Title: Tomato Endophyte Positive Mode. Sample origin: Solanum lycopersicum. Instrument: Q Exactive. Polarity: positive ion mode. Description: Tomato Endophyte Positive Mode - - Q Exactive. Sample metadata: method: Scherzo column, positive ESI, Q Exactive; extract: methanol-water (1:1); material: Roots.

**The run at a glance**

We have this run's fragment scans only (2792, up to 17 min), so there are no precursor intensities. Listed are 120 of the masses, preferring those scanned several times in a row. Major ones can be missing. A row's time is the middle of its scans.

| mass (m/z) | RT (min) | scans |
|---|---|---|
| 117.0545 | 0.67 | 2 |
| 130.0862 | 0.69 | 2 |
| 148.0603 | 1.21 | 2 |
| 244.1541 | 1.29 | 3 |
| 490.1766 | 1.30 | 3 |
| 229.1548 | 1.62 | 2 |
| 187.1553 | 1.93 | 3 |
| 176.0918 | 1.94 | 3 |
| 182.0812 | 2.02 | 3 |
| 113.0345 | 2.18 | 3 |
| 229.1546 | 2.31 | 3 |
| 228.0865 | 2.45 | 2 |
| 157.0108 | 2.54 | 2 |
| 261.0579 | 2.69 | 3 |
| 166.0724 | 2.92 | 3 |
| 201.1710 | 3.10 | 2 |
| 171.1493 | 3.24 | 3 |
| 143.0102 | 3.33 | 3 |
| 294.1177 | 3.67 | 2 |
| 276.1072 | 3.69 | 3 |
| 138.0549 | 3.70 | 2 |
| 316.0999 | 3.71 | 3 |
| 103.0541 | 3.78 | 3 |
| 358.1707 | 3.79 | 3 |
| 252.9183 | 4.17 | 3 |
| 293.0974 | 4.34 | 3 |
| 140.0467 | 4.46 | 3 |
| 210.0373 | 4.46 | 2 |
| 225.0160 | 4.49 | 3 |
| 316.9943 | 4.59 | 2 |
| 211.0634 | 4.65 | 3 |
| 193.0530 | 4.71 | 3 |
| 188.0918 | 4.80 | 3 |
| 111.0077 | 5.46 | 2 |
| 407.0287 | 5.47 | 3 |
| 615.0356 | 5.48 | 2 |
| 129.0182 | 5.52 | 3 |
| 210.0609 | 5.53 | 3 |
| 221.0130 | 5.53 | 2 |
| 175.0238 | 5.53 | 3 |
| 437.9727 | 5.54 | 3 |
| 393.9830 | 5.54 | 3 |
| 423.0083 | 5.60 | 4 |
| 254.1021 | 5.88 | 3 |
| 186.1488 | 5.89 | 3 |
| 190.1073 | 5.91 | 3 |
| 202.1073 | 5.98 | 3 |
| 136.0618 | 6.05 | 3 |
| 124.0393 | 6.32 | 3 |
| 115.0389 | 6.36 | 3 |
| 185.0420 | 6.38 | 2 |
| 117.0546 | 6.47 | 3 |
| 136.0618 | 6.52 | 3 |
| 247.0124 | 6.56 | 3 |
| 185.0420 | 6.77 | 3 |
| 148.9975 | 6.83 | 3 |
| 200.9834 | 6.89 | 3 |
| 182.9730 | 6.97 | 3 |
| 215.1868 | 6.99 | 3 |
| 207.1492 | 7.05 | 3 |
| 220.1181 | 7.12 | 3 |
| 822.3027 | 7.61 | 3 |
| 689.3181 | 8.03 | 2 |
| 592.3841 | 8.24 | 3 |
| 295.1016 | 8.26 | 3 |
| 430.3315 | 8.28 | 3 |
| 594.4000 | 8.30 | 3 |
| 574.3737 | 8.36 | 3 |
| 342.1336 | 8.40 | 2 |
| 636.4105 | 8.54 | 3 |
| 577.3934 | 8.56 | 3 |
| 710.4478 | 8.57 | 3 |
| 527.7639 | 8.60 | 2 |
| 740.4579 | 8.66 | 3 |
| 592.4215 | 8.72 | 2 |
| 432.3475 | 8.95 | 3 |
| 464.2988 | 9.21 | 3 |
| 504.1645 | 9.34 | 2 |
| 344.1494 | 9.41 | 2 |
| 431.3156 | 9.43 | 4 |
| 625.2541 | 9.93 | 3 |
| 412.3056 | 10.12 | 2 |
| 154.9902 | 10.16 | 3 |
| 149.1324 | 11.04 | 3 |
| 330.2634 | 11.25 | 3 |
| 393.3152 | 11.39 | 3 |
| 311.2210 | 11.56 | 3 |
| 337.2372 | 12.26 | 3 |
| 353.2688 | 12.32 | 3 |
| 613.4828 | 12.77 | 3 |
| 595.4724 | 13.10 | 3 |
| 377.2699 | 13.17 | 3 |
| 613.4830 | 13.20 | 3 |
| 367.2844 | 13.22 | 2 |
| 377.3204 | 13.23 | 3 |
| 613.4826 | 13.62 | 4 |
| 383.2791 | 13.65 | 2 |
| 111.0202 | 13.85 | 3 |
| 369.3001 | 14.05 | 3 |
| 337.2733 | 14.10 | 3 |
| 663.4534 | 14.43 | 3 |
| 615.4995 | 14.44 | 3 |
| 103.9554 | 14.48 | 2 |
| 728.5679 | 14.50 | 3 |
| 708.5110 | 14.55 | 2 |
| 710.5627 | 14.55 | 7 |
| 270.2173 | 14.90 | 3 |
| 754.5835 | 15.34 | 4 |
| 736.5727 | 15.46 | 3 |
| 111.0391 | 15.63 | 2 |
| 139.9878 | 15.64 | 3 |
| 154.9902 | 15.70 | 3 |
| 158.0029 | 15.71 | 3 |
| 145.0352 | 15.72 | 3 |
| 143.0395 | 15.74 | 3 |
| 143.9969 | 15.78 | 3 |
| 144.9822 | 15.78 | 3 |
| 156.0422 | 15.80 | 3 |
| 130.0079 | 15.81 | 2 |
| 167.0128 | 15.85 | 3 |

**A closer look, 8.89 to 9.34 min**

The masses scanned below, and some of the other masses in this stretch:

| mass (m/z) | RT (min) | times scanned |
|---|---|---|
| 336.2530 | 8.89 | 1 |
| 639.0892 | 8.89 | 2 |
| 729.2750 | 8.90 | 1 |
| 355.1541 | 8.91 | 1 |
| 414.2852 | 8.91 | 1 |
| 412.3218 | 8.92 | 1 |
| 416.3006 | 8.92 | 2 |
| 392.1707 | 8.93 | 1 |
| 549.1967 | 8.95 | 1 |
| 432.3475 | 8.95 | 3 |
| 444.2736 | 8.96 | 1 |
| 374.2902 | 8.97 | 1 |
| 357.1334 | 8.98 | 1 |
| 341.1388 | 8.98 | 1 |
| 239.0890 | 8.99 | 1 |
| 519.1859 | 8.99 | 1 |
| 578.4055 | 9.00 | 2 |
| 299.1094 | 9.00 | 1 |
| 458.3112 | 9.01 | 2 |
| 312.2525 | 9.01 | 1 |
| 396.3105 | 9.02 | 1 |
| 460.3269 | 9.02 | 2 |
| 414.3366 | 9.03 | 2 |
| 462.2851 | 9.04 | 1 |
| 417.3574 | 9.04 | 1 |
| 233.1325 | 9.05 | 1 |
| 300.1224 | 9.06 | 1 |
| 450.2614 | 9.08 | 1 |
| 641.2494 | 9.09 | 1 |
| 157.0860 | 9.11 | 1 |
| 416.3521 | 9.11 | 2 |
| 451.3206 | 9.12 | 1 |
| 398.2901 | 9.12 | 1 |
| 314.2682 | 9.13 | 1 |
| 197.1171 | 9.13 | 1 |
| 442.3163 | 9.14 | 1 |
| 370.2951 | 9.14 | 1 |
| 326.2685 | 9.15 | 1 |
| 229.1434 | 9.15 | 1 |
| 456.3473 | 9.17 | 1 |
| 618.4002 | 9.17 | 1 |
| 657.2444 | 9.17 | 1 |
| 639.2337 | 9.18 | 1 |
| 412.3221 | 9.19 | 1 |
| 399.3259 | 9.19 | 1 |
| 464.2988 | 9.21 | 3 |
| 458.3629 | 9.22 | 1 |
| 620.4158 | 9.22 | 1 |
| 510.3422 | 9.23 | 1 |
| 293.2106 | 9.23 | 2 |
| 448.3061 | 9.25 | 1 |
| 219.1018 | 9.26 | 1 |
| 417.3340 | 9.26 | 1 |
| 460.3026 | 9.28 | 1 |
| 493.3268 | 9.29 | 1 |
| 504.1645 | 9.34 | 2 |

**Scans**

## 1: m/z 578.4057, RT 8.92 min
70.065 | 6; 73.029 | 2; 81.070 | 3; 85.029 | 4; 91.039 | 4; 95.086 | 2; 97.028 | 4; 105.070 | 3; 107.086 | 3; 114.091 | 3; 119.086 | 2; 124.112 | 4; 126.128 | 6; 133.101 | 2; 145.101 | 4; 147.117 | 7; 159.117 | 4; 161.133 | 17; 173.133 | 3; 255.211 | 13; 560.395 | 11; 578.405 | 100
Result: Ion formula C33H56NO7+; adduct and structure open. Confidence 1.00.
Peaks: 578.405 = C33H56NO7+ (precursor); 560.395 = C33H54NO6+ loss of H2O; 255.211 = C19H27+; 173.133 = C13H17+; 161.133 = C12H17+; 159.117 = C12H15+; 147.117 = C11H15+; 145.101 = C11H13+; 133.101 = C10H13+; 126.128 = C8H16N+; 124.112 = C8H14N+; 119.086 = C9H11+; 114.091 = C6H12NO+; 107.086 = C8H11+; 105.070 = C8H9+; 97.028 = C5H5O2+; 95.086 = C7H11+; 91.039 = C3H7O3+; 85.029 = C4H5O2+; 81.070 = C6H9+; 73.029 = C3H5O2+; 70.065 = C4H8N+

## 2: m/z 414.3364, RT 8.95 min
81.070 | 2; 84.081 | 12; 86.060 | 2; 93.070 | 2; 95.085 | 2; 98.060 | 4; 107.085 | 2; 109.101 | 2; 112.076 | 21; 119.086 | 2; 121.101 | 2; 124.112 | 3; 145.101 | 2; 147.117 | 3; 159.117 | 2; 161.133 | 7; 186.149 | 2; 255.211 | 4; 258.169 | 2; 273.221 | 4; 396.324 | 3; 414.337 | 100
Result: Ion formula C27H44NO2+; adduct and structure open. Confidence 1.00.
Peaks: 414.337 = C27H44NO2+ (precursor); 396.324 = C27H42NO+ loss of H2O; 273.221 = C19H29O+ loss of C8H15NO; 255.211 = C19H27+ loss of C8H17NO2; 186.149 = C10H20NO2+; 161.133 = C12H17+; 159.117 = C12H15+; 147.117 = C11H15+; 145.101 = C11H13+; 124.112 = C8H14N+; 121.101 = C9H13+; 119.086 = C9H11+; 112.076 = C6H10NO+; 109.101 = C8H13+; 107.085 = C8H11+; 98.060 = C5H8NO+; 95.085 = C7H11+; 93.070 = C7H9+; 86.060 = C4H8NO+; 84.081 = C5H10N+; 81.070 = C6H9+

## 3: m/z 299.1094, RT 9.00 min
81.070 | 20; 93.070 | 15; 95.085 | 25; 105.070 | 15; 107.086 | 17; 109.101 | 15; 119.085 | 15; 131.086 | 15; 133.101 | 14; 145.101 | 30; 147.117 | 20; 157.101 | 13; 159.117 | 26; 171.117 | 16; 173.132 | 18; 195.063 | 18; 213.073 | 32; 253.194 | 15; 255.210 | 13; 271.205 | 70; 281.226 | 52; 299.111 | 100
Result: C12H20NaO7+; most likely C12H20O7 as [M+Na]+. No structure assigned. This scan alone may not settle the call. Confidence 0.85.
Candidates for C12H20O7 [M+Na]+, with the chance of each: 3R-[3R-(3R-Hydroxybutyryloxy)-butyryloxy)buteric acid, CC(O)CC(=O)OC(C)CC(=O)OC(C)CC(=O)O: 29%; not listed: 71%
Peaks: 299.111 = C12H20NaO7+ (precursor); 213.073 = C8H14NaO5+ loss of C4H6O2; 195.063 = C8H12NaO4+ loss of C4H8O3; 157.101 = C12H13+; 147.117 = C11H15+; 145.101 = C11H13+; 133.101 = C10H13+; 131.086 = C10H11+; 119.085 = C9H11+; 109.101 = C8H13+ loss of C4H7NaO7; 107.086 = C8H11+ loss of C4H9NaO7; 105.070 = C8H9+; 95.085 = C7H11+; 93.070 = C7H9+; 81.070 = C6H9+

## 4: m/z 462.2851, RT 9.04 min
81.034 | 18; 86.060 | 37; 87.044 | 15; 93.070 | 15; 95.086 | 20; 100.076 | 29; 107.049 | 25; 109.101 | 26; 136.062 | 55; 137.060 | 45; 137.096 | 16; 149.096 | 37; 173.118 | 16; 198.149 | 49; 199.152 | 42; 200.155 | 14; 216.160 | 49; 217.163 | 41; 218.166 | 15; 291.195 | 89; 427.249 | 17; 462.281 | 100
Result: Neutral losses: H2O + NH3 to 427.249. Small ions: 173.118 C9H17O3+, 149.096 C10H13O+, 137.096 C9H13O+, 136.062 C5H6N5+, 109.101 C8H13+, 107.049 C7H7O+, 100.076 C5H10NO+, 95.086 C7H11+, 93.070 C7H9+, 87.044 C4H7O2+, 86.060 C4H8NO+, 81.034 C5H5O+. Often a marker: 136.062 (protonated adenine); isomers are possible. Formula: undetermined. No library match.

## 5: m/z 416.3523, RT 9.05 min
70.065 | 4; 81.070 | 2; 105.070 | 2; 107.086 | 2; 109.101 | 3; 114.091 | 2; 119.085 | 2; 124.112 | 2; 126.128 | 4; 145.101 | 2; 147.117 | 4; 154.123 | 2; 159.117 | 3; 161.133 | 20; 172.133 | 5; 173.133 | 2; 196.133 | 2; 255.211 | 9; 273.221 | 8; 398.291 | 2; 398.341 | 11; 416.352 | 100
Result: C27H45NO2, [M+H]+: Tomatidine or an isomer (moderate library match). CC1CCC2(NC1)OC1CC3C4CCC5CC(O)CCC5(C)C4CCC3(C)C1C2C.
Peaks: 416.352 = C27H46NO2+ (precursor); 398.341 = C27H44NO+ loss of H2O; 273.221 = C19H29O+ loss of C8H17NO; 255.211 = C19H27+ loss of C8H19NO2; 173.133 = C13H17+; 161.133 = C12H17+; 159.117 = C12H15+; 147.117 = C11H15+; 145.101 = C11H13+; 126.128 = C8H16N+; 124.112 = C8H14N+; 119.085 = C9H11+; 114.091 = C6H12NO+; 109.101 = C8H13+; 107.086 = C8H11+; 105.070 = C8H9+; 81.070 = C6H9+; 70.065 = C4H8N+

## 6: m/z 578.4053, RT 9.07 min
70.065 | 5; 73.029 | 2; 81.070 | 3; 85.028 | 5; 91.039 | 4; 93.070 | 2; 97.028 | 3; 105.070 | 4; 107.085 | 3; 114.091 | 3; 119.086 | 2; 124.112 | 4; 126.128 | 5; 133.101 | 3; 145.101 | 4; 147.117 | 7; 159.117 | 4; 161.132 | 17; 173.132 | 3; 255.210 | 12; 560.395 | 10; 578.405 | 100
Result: Ion formula C33H56NO7+; adduct and structure open. Confidence 1.00. Likely class: Steroids and steroid derivatives.
Peaks: 578.405 = C33H56NO7+ (precursor); 560.395 = C33H54NO6+ loss of H2O; 255.210 = C19H27+; 173.132 = C13H17+; 161.132 = C12H17+; 159.117 = C12H15+; 147.117 = C11H15+; 145.101 = C11H13+; 133.101 = C10H13+; 126.128 = C8H16N+; 124.112 = C8H14N+; 119.086 = C9H11+; 114.091 = C6H12NO+; 107.085 = C8H11+; 105.070 = C8H9+; 97.028 = C5H5O2+; 93.070 = C7H9+; 91.039 = C3H7O3+; 85.028 = C4H5O2+; 81.070 = C6H9+; 73.029 = C3H5O2+; 70.065 = C4H8N+

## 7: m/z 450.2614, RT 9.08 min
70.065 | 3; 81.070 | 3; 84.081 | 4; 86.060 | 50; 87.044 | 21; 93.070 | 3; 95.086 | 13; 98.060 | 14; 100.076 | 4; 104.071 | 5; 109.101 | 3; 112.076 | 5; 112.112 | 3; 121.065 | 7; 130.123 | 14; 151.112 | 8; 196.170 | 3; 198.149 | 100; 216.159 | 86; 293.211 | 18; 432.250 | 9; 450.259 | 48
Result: Tentative formulas, best first: C21H41NO7P+ 0.62; C28H36NO4+ 0.26. Top candidate: [M+H]+ of C21H40NO7P. Under C21H41NO7P+: fragments: 432.250 C21H39NO6P+, 293.211 C18H29O3+, 216.159 C11H22NO3+, 198.149 C11H20NO2+, 151.112 C10H15O+, 130.123 C7H16NO+, 121.065 C8H9O+, 112.076 C6H10NO+, 104.071 C4H10NO2+, 98.060 C5H8NO+, 95.086 C7H11+, 87.044 C4H7O2+, 86.060 C4H8NO+, 84.081 C5H10N+. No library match.

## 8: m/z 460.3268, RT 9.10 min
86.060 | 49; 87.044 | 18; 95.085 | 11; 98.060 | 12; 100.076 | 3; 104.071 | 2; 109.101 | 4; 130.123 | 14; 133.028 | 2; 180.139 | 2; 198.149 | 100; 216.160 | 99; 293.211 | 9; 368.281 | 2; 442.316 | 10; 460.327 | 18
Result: Tentative composition C24H46NO7+. Confidence 0.89.
Peaks: 460.327 = C24H46NO7+ (precursor); 442.316 = C24H44NO6+ loss of H2O; 216.160 = C11H22NO3+; 198.149 = C11H20NO2+; 130.123 = C7H16NO+; 98.060 = C5H8NO+; 95.085 = C7H11+; 87.044 = C4H7O2+; 86.060 = C4H8NO+

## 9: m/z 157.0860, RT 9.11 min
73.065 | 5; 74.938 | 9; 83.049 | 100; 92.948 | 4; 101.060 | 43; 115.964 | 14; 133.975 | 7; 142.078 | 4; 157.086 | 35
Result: Tentative composition C8H13O3+. Confidence 0.59.
Peaks: 157.086 = C8H13O3+ (precursor); 101.060 = C5H9O2+ loss of C3H4O; 83.049 = C5H7O+ loss of C3H6O2; 73.065 = C4H9O+ loss of C4H4O2

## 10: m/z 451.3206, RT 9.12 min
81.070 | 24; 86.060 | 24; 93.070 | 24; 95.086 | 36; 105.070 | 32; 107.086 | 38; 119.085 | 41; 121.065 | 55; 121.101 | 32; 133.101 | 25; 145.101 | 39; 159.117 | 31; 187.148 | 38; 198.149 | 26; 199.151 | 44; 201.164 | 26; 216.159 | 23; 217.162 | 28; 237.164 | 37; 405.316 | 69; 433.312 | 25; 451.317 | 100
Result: Neutral losses: H2O to 433.312, CH2O2 to 405.316. Small ions: 159.117 C12H15+, 145.101 C11H13+, 133.101 C10H13+, 121.101 C9H13+, 121.065 C8H9O+, 119.085 C9H11+, 107.086 C8H11+, 105.070 C8H9+, 95.086 C7H11+, 93.070 C7H9+, 86.060 C4H8NO+, 81.070 C6H9+. Formula: undetermined. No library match.

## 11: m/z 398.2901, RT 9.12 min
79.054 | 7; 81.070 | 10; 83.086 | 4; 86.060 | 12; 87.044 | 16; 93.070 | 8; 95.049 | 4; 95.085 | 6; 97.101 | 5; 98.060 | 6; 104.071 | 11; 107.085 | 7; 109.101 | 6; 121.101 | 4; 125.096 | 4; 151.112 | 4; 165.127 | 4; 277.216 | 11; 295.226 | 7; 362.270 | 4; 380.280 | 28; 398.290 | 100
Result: Ion formula C22H40NO5+; adduct and structure open. Confidence 0.99.
Peaks: 398.290 = C22H40NO5+ (precursor); 380.280 = C22H38NO4+ loss of H2O; 362.270 = C22H36NO3+ loss of 2 H2O; 295.226 = C18H31O3+ loss of C4H9NO2; 277.216 = C18H29O2+ loss of C4H11NO3; 165.127 = C11H17O+; 151.112 = C10H15O+; 125.096 = C8H13O+; 121.101 = C9H13+; 109.101 = C8H13+; 107.085 = C8H11+; 104.071 = C4H10NO2+; 98.060 = C5H8NO+; 97.101 = C7H13+; 95.085 = C7H11+; 95.049 = C6H7O+; 93.070 = C7H9+; 87.044 = C4H7O2+; 86.060 = C4H8NO+; 83.086 = C6H11+; 81.070 = C6H9+; 79.054 = C6H7+

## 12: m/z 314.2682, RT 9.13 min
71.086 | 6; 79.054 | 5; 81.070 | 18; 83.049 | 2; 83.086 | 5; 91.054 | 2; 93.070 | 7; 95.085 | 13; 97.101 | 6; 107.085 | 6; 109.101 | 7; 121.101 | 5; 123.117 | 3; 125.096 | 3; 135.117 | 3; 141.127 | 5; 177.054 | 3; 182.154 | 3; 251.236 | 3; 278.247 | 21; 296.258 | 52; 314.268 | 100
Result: Ion formula C18H36NO3+; adduct and structure open. Confidence 0.99.
Peaks: 314.268 = C18H36NO3+ (precursor); 296.258 = C18H34NO2+ loss of H2O; 278.247 = C18H32NO+ loss of 2 H2O; 251.236 = C17H31O+ loss of CH5NO2; 182.154 = C11H20NO+ loss of C7H16O2; 141.127 = C9H17O+ loss of C9H19NO2; 135.117 = C10H15+; 125.096 = C8H13O+ loss of C10H23NO2; 123.117 = C9H15+ loss of C9H21NO3; 121.101 = C9H13+; 109.101 = C8H13+; 107.085 = C8H11+; 97.101 = C7H13+; 95.085 = C7H11+; 93.070 = C7H9+; 91.054 = C7H7+; 83.086 = C6H11+; 83.049 = C5H7O+; 81.070 = C6H9+; 79.054 = C6H7+; 71.086 = C5H11+

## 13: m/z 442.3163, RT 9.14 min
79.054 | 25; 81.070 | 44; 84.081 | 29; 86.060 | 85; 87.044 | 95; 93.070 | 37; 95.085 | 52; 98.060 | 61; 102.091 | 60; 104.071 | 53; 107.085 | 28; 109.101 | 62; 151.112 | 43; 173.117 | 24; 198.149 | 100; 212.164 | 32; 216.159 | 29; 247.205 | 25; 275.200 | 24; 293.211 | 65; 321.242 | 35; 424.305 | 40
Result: C24H44NO6+; most likely C24H43NO6 as [M+H]+. No structure assigned. Confidence 0.78.
Peaks: 424.305 = C24H42NO5+ loss of H2O; 321.242 = C20H33O3+ loss of C4H11NO3; 293.211 = C18H29O3+ loss of C6H15NO3; 247.205 = C17H27O+ loss of C7H17NO5; 216.159 = C11H22NO3+; 212.164 = C12H22NO2+; 198.149 = C11H20NO2+; 173.117 = C9H17O3+; 151.112 = C10H15O+; 109.101 = C8H13+; 107.085 = C8H11+; 104.071 = C4H10NO2+; 102.091 = C5H12NO+; 98.060 = C5H8NO+; 95.085 = C7H11+; 93.070 = C7H9+; 87.044 = C4H7O2+; 86.060 = C4H8NO+; 84.081 = C5H10N+; 81.070 = C6H9+; 79.054 = C6H7+

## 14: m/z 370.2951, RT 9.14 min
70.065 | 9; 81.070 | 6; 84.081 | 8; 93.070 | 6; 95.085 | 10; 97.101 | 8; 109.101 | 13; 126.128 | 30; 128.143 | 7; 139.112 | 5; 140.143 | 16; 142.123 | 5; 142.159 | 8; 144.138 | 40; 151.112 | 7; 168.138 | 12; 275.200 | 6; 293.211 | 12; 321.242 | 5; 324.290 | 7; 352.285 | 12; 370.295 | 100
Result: Ion formula C21H40NO4+; adduct and structure open. Confidence 0.99.
Peaks: 370.295 = C21H40NO4+ (precursor); 352.285 = C21H38NO3+ loss of H2O; 324.290 = C20H38NO2+ loss of CH2O2; 321.242 = C20H33O3+; 293.211 = C18H29O3+; 275.200 = C18H27O2+; 168.138 = C10H18NO+; 151.112 = C10H15O+; 144.138 = C8H18NO+; 142.159 = C9H20N+; 142.123 = C8H16NO+; 140.143 = C9H18N+; 139.112 = C9H15O+; 128.143 = C8H18N+; 126.128 = C8H16N+; 109.101 = C8H13+; 97.101 = C7H13+; 95.085 = C7H11+; 93.070 = C7H9+; 84.081 = C5H10N+; 81.070 = C6H9+; 70.065 = C4H8N+

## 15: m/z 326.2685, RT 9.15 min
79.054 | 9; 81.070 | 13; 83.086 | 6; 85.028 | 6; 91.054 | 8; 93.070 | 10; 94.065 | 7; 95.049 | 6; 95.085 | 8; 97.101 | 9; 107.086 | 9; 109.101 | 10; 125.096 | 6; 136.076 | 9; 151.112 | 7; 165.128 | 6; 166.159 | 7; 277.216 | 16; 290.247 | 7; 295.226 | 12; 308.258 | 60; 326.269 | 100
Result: C19H36NO3+; most likely C19H35NO3 as [M+H]+. No structure assigned. Confidence 0.79.
Peaks: 326.269 = C19H36NO3+ (precursor); 308.258 = C19H34NO2+ loss of H2O; 295.226 = C18H31O3+ loss of CH5N; 290.247 = C19H32NO+ loss of 2 H2O; 277.216 = C18H29O2+; 166.159 = C11H20N+ loss of C8H16O3; 165.128 = C11H17O+ loss of C8H19NO2; 151.112 = C10H15O+ loss of C9H21NO2; 136.076 = C8H10NO+; 125.096 = C8H13O+; 109.101 = C8H13+; 107.086 = C8H11+; 97.101 = C7H13+; 95.085 = C7H11+; 95.049 = C6H7O+; 94.065 = C6H8N+; 93.070 = C7H9+; 91.054 = C7H7+; 85.028 = C4H5O2+; 83.086 = C6H11+; 81.070 = C6H9+; 79.054 = C6H7+

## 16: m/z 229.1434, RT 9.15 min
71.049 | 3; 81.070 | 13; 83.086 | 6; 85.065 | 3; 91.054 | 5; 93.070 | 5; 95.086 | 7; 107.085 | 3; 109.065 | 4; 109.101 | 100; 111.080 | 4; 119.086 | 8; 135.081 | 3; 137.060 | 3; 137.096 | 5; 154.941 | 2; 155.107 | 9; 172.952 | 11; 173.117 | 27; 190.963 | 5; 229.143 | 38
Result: C12H21O4+; most likely C12H20O4 as [M+H]+. No structure assigned. Confidence 0.91.
Peaks: 229.143 = C12H21O4+ (precursor); 173.117 = C9H17O3+ loss of C3H4O; 155.107 = C9H15O2+ loss of C3H6O2; 137.096 = C9H13O+ loss of C3H8O3; 119.086 = C9H11+; 111.080 = C7H11O+ loss of C5H10O3; 109.101 = C8H13+ loss of C4H8O4; 109.065 = C7H9O+ loss of C5H12O3; 95.086 = C7H11+ loss of C5H10O4; 93.070 = C7H9+ loss of C5H12O4; 91.054 = C7H7+; 83.086 = C6H11+ loss of C6H10O4; 81.070 = C6H9+ loss of C6H12O4

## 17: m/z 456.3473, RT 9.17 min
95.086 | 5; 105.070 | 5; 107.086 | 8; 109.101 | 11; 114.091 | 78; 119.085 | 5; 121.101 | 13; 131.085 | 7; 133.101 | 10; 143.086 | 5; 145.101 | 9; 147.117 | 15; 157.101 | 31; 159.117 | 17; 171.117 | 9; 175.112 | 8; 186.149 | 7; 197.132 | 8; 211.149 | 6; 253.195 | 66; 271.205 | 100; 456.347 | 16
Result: Tentatively N-Acetylsolasodine, CC(=O)N1CC(C)CCC12OC1CC3C4CC=C5CC(O)CCC5(C)C4CCC3(C)C1C2C (C29H45NO3, [M+H]+). Confidence 0.56.
Candidates for C29H45NO3 [M+H]+, with the chance of each: N-Acetylsolasodine, CC(=O)N1CC(C)CCC12OC1CC3C4CC=C5CC(O)CCC5(C)C4CCC3(C)C1C2C: 56%; CC(=O)NCC(C)CCC1=C(C)C2C(CC3C4CC=C5CC(O)CCC5(C)C4CCC32C)O1: 5%; not listed: 39%
Peaks: 456.347 = C29H46NO3+ (precursor); 271.205 = C19H27O+ loss of C10H19NO2; 253.195 = C19H25+; 211.149 = C16H19+; 197.132 = C15H17+; 186.149 = C10H20NO2+; 175.112 = C12H15O+; 171.117 = C13H15+; 159.117 = C12H15+; 157.101 = C12H13+; 147.117 = C11H15+; 145.101 = C11H13+; 143.086 = C11H11+; 133.101 = C10H13+; 131.085 = C10H11+; 121.101 = C9H13+; 119.085 = C9H11+; 114.091 = C6H12NO+; 109.101 = C8H13+; 107.086 = C8H11+; 105.070 = C8H9+; 95.086 = C7H11+

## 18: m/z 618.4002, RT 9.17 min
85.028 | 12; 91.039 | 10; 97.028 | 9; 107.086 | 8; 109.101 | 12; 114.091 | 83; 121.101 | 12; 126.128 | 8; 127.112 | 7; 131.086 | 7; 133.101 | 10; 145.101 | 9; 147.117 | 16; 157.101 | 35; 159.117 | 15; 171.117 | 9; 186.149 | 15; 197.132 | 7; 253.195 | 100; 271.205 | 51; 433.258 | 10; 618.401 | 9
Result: C35H56NO8+; most likely C35H55NO8 as [M+H]+. No structure assigned. Confidence 0.98.
Candidates for C35H55NO8 [M+H]+, with the chance of each: CC(=O)N1CC(C)CCC12OC1CC3C4CC=C5CC(OC6OC(CO)C(O)C(O)C6O)CCC5(C)C4CCC3(C)C1C2C (in silico): 21%; not listed: 79%
Peaks: 618.401 = C35H56NO8+ (precursor); 433.258 = C25H37O6+ loss of C10H19NO2; 271.205 = C19H27O+; 253.195 = C19H25+; 197.132 = C15H17+; 186.149 = C10H20NO2+; 171.117 = C13H15+; 159.117 = C12H15+; 157.101 = C12H13+; 147.117 = C11H15+; 145.101 = C11H13+; 133.101 = C10H13+; 131.086 = C10H11+; 127.112 = C8H15O+; 126.128 = C8H16N+; 121.101 = C9H13+; 114.091 = C6H12NO+; 109.101 = C8H13+; 107.086 = C8H11+; 97.028 = C5H5O2+; 91.039 = C3H7O3+; 85.028 = C4H5O2+

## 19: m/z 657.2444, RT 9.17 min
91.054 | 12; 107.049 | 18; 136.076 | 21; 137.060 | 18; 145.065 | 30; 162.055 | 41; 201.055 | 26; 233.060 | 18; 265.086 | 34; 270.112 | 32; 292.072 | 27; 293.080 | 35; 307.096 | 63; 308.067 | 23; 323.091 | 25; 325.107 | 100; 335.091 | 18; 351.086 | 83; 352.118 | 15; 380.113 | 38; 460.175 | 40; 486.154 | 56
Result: C36H37N2O10+; most likely C36H36N2O10 as [M+H]+. No structure assigned. Confidence 0.99.
Candidates for C36H36N2O10 [M+H]+, with the chance of each: COc1cc(C2Oc3c(OC)cc(C=CC(=O)NCC(O)c4ccc(O)cc4)cc3C2C(=O)NCC(O)c2ccc(O)cc2)ccc1O (in silico): 17%; not listed: 83%
Peaks: 486.154 = C28H24NO7+ loss of C8H13NO3; 460.175 = C27H26NO6+ loss of C9H11NO4; 380.113 = C21H18NO6+; 352.118 = C20H18NO5+; 351.086 = C20H15O6+; 335.091 = C20H15O5+; 325.107 = C19H17O5+; 323.091 = C19H15O5+; 308.067 = C18H12O5+•; 307.096 = C19H15O4+; 293.080 = C18H13O4+; 292.072 = C18H12O4+•; 270.112 = C16H16NO3+; 265.086 = C17H13O3+; 233.060 = C16H9O2+; 201.055 = C12H9O3+; 162.055 = C9H8NO2+; 145.065 = C10H9O+; 137.060 = C8H9O2+; 136.076 = C8H10NO+; 107.049 = C7H7O+; 91.054 = C7H7+

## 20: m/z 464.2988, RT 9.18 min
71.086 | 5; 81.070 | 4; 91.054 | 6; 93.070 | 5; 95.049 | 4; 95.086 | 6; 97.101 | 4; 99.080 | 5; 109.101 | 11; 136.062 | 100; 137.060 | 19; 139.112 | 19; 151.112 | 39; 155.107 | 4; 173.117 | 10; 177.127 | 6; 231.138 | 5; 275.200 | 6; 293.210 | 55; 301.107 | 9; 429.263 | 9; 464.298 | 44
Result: Appears at about the same time as scan 13, and together they fit one molecule, C24H43NO6, as [M+H]+ there and [M+Na]+ here. The ion is then C24H43NNaO6+.
Peaks: 464.298 = C24H43NNaO6+ (precursor); 293.210 = C18H29O3+ loss of C6H14NNaO3; 275.200 = C18H27O2+; 231.138 = C15H19O2+; 177.127 = C12H17O+; 173.117 = C9H17O3+; 155.107 = C9H15O2+; 151.112 = C10H15O+; 139.112 = C9H15O+; 137.060 = C8H9O2+; 109.101 = C8H13+; 99.080 = C6H11O+; 95.086 = C7H11+; 93.070 = C7H9+; 91.054 = C7H7+; 81.070 = C6H9+; 71.086 = C5H11+

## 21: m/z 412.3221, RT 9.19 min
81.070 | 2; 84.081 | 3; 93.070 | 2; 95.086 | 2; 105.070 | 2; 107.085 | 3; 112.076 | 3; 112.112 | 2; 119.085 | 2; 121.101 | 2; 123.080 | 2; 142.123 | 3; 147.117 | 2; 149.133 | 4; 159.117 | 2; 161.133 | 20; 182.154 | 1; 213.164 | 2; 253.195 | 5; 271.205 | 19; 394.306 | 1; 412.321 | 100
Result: Ion formula C27H42NO2+; adduct and structure open. Confidence 0.91. Likely class: Steroids and steroid derivatives.
Peaks: 412.321 = C27H42NO2+ (precursor); 271.205 = C19H27O+ loss of C8H15NO; 253.195 = C19H25+ loss of C8H17NO2; 213.164 = C16H21+ loss of C11H21NO2; 182.154 = C11H20NO+; 161.133 = C12H17+; 159.117 = C12H15+; 149.133 = C11H17+; 147.117 = C11H15+; 142.123 = C8H16NO+; 123.080 = C8H11O+; 121.101 = C9H13+; 119.085 = C9H11+; 112.112 = C7H14N+; 112.076 = C6H10NO+; 107.085 = C8H11+; 105.070 = C8H9+; 95.086 = C7H11+; 93.070 = C7H9+; 84.081 = C5H10N+; 81.070 = C6H9+

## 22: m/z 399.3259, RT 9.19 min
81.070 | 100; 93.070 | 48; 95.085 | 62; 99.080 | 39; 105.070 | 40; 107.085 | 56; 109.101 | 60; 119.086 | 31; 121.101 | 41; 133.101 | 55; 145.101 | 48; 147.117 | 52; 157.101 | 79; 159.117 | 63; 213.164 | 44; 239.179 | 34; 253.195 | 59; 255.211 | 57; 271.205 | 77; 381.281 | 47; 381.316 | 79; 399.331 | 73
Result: Ion formula C27H43O2+; adduct and structure open. Confidence 0.99.
Peaks: 381.316 = C27H41O+ loss of H2O; 271.205 = C19H27O+ loss of C8H16O; 255.211 = C19H27+ loss of C8H16O2; 253.195 = C19H25+ loss of C8H18O2; 239.179 = C18H23+ loss of C9H20O2; 213.164 = C16H21+ loss of C11H22O2; 159.117 = C12H15+; 157.101 = C12H13+; 147.117 = C11H15+; 145.101 = C11H13+; 133.101 = C10H13+; 121.101 = C9H13+; 119.086 = C9H11+; 109.101 = C8H13+; 107.085 = C8H11+; 105.070 = C8H9+; 99.080 = C6H11O+; 95.085 = C7H11+; 93.070 = C7H9+; 81.070 = C6H9+

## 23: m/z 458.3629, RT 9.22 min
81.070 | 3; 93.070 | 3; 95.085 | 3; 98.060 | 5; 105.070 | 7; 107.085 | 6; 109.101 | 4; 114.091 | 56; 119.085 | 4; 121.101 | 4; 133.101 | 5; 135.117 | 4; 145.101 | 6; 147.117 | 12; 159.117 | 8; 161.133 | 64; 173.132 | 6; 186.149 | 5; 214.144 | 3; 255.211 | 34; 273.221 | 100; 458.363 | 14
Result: C29H48NO3+; most likely C29H47NO3 as [M+H]+. No structure assigned. Confidence 0.97.
Candidates for C29H47NO3 [M+H]+, with the chance of each: CC(=O)N1CC(C)CCC12OC1CC3C4CCC5CC(O)CCC5(C)C4CCC3(C)C1C2C: 53%; CC(=O)NCC(C)CCC1=C(C)C2C(CC3C4CCC5CC(O)CCC5(C)C4CCC32C)O1: 7%; CC(=O)OC1CCC2(C)C(CCC3C2CCC2(C)C3CC3OC4(CCC(C)CN4)C(C)C32)C1: 6%; not listed: 34%
Peaks: 458.363 = C29H48NO3+ (precursor); 273.221 = C19H29O+ loss of C10H19NO2; 255.211 = C19H27+; 186.149 = C10H20NO2+; 173.132 = C13H17+; 161.133 = C12H17+; 159.117 = C12H15+; 147.117 = C11H15+; 145.101 = C11H13+; 133.101 = C10H13+; 121.101 = C9H13+; 119.085 = C9H11+; 114.091 = C6H12NO+; 109.101 = C8H13+; 107.085 = C8H11+; 105.070 = C8H9+; 98.060 = C5H8NO+

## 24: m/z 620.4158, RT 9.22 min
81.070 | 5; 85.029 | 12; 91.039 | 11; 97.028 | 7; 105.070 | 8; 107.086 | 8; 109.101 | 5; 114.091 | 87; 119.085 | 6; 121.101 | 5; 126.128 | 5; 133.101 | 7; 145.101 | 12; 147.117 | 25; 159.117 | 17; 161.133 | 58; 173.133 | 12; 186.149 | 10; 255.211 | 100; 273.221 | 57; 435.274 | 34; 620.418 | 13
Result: C35H58NO8+; most likely C35H57NO8 as [M+H]+. No structure assigned. Confidence 0.96.
Candidates for C35H57NO8 [M+H]+, with the chance of each: CC(=O)N1CC(C)CCC12OC1CC3C4CCC5CC(OC6OC(CO)C(O)C(O)C6O)CCC5(C)C4CCC3(C)C1C2C (in silico): 18%; not listed: 82%
Peaks: 620.418 = C35H58NO8+ (precursor); 435.274 = C25H39O6+ loss of C10H19NO2; 273.221 = C19H29O+; 255.211 = C19H27+; 186.149 = C10H20NO2+; 173.133 = C13H17+; 161.133 = C12H17+; 159.117 = C12H15+; 147.117 = C11H15+; 145.101 = C11H13+; 133.101 = C10H13+; 126.128 = C8H16N+; 121.101 = C9H13+; 119.085 = C9H11+; 114.091 = C6H12NO+; 109.101 = C8H13+; 107.086 = C8H11+; 105.070 = C8H9+; 97.028 = C5H5O2+; 91.039 = C3H7O3+; 85.029 = C4H5O2+; 81.070 = C6H9+

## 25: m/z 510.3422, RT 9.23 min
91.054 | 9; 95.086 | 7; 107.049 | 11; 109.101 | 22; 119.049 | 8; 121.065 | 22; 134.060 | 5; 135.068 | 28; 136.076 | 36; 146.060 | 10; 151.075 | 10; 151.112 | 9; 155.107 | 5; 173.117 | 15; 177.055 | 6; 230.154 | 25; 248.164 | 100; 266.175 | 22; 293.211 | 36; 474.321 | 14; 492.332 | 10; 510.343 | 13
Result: Ion formula C28H48NO7+; adduct and structure open. Confidence 0.92.
Peaks: 510.343 = C28H48NO7+ (precursor); 492.332 = C28H46NO6+ loss of H2O; 474.321 = C28H44NO5+ loss of 2 H2O; 293.211 = C18H29O3+; 266.175 = C15H24NO3+; 248.164 = C15H22NO2+; 230.154 = C15H20NO+; 177.055 = C10H9O3+; 173.117 = C9H17O3+; 155.107 = C9H15O2+; 151.112 = C10H15O+; 151.075 = C9H11O2+; 146.060 = C9H8NO+; 136.076 = C8H10NO+; 135.068 = C8H9NO+•; 134.060 = C8H8NO+; 121.065 = C8H9O+; 119.049 = C8H7O+; 109.101 = C8H13+; 107.049 = C7H7O+; 95.086 = C7H11+; 91.054 = C7H7+

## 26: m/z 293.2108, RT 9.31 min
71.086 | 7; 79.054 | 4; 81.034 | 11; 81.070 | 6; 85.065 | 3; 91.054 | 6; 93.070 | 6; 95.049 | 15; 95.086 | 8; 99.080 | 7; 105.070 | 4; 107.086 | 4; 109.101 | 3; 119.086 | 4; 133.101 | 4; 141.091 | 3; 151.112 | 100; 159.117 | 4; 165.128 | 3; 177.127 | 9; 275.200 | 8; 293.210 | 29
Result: Ion formula C18H29O3+; adduct and structure open. Confidence 1.00.
Peaks: 293.210 = C18H29O3+ (precursor); 275.200 = C18H27O2+ loss of H2O; 177.127 = C12H17O+ loss of C6H12O2; 159.117 = C12H15+ loss of C6H14O3; 151.112 = C10H15O+ loss of C8H14O2; 99.080 = C6H11O+ loss of C12H18O2; 95.086 = C7H11+ loss of C11H18O3; 95.049 = C6H7O+ loss of C12H22O2; 93.070 = C7H9+; 91.054 = C7H7+; 81.070 = C6H9+; 81.034 = C5H5O+; 79.054 = C6H7+; 71.086 = C5H11+

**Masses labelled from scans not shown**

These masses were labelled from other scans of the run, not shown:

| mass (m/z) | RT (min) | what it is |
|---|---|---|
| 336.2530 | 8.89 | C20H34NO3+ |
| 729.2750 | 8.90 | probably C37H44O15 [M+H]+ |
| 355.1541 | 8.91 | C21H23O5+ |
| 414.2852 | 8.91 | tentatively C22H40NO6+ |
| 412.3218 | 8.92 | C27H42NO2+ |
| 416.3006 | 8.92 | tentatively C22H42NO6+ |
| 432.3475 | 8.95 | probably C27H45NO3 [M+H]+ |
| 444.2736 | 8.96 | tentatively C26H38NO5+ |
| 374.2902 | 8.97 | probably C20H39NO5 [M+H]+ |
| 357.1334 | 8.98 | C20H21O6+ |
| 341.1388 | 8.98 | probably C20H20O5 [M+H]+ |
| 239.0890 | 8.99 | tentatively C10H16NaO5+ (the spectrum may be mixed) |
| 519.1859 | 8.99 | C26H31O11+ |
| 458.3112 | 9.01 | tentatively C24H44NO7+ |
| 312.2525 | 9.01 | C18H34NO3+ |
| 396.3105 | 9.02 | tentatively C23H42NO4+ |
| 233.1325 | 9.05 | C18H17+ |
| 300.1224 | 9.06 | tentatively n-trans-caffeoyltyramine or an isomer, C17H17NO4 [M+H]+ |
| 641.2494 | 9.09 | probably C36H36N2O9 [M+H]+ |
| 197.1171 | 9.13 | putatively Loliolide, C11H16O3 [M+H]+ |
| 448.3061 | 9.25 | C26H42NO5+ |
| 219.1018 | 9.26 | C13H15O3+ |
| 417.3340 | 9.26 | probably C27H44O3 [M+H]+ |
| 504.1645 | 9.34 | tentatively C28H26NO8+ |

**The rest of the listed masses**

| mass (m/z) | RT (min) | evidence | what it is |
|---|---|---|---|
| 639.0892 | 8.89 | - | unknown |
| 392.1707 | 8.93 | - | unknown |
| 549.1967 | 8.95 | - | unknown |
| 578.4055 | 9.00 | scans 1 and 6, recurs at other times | C33H56NO7+ (perhaps background, or a peak's tail) |
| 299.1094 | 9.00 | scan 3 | probably C12H20O7 [M+Na]+ |
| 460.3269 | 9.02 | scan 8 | tentatively C24H46NO7+ |
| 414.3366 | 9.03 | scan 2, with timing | probably [M+H-H2O]+ of the molecule that gives 432.3475 (C27H45NO3) |
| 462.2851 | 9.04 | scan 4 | unknown |
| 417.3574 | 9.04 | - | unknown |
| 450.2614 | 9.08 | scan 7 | unknown |
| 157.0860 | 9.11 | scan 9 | tentatively C8H13O3+ |
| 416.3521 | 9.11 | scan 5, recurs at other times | tentatively Tomatidine or an isomer, C27H45NO2 [M+H]+ (perhaps background, or a peak's tail) |
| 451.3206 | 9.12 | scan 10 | unknown |
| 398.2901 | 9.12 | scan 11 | C22H40NO5+ |
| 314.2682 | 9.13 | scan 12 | C18H36NO3+ |
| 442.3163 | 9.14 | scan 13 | probably C24H43NO6 [M+H]+ |
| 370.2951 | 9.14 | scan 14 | C21H40NO4+ |
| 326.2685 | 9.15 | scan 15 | probably C19H35NO3 [M+H]+ |
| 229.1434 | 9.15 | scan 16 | probably C12H20O4 [M+H]+ |
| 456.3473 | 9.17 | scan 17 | tentatively N-Acetylsolasodine, C29H45NO3 [M+H]+ |
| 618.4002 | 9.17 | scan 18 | probably C35H55NO8 [M+H]+ |
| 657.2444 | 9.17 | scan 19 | probably C36H36N2O10 [M+H]+ |
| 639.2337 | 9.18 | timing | probably [M+H-H2O]+ of the molecule that gives 657.2444 (C36H36N2O10) |
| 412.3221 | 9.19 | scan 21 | C27H42NO2+ |
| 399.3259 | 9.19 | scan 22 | C27H43O2+ |
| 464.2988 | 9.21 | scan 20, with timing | probably [M+Na]+ of the molecule that gives 442.3163 (C24H43NO6) |
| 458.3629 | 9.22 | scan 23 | probably C29H47NO3 [M+H]+ |
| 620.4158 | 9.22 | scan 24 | probably C35H57NO8 [M+H]+ |
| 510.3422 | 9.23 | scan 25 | C28H48NO7+ |
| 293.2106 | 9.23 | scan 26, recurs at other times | C18H29O3+ (perhaps background, or a peak's tail) |
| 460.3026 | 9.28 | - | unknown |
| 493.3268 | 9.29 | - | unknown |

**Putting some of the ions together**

- At 8.95 min, 2 masses probably come from one molecule, C27H45NO3: 432.3475 [M+H]+ and 414.3366 [M+H-H2O]+.
- At 9.14 min, 2 masses probably come from one molecule, C24H43NO6: 442.3163 [M+H]+ and 464.2988 [M+Na]+.
- At 9.17 min, 2 masses probably come from one molecule, C36H36N2O10: 657.2444 [M+H]+ and 639.2337 [M+H-H2O]+.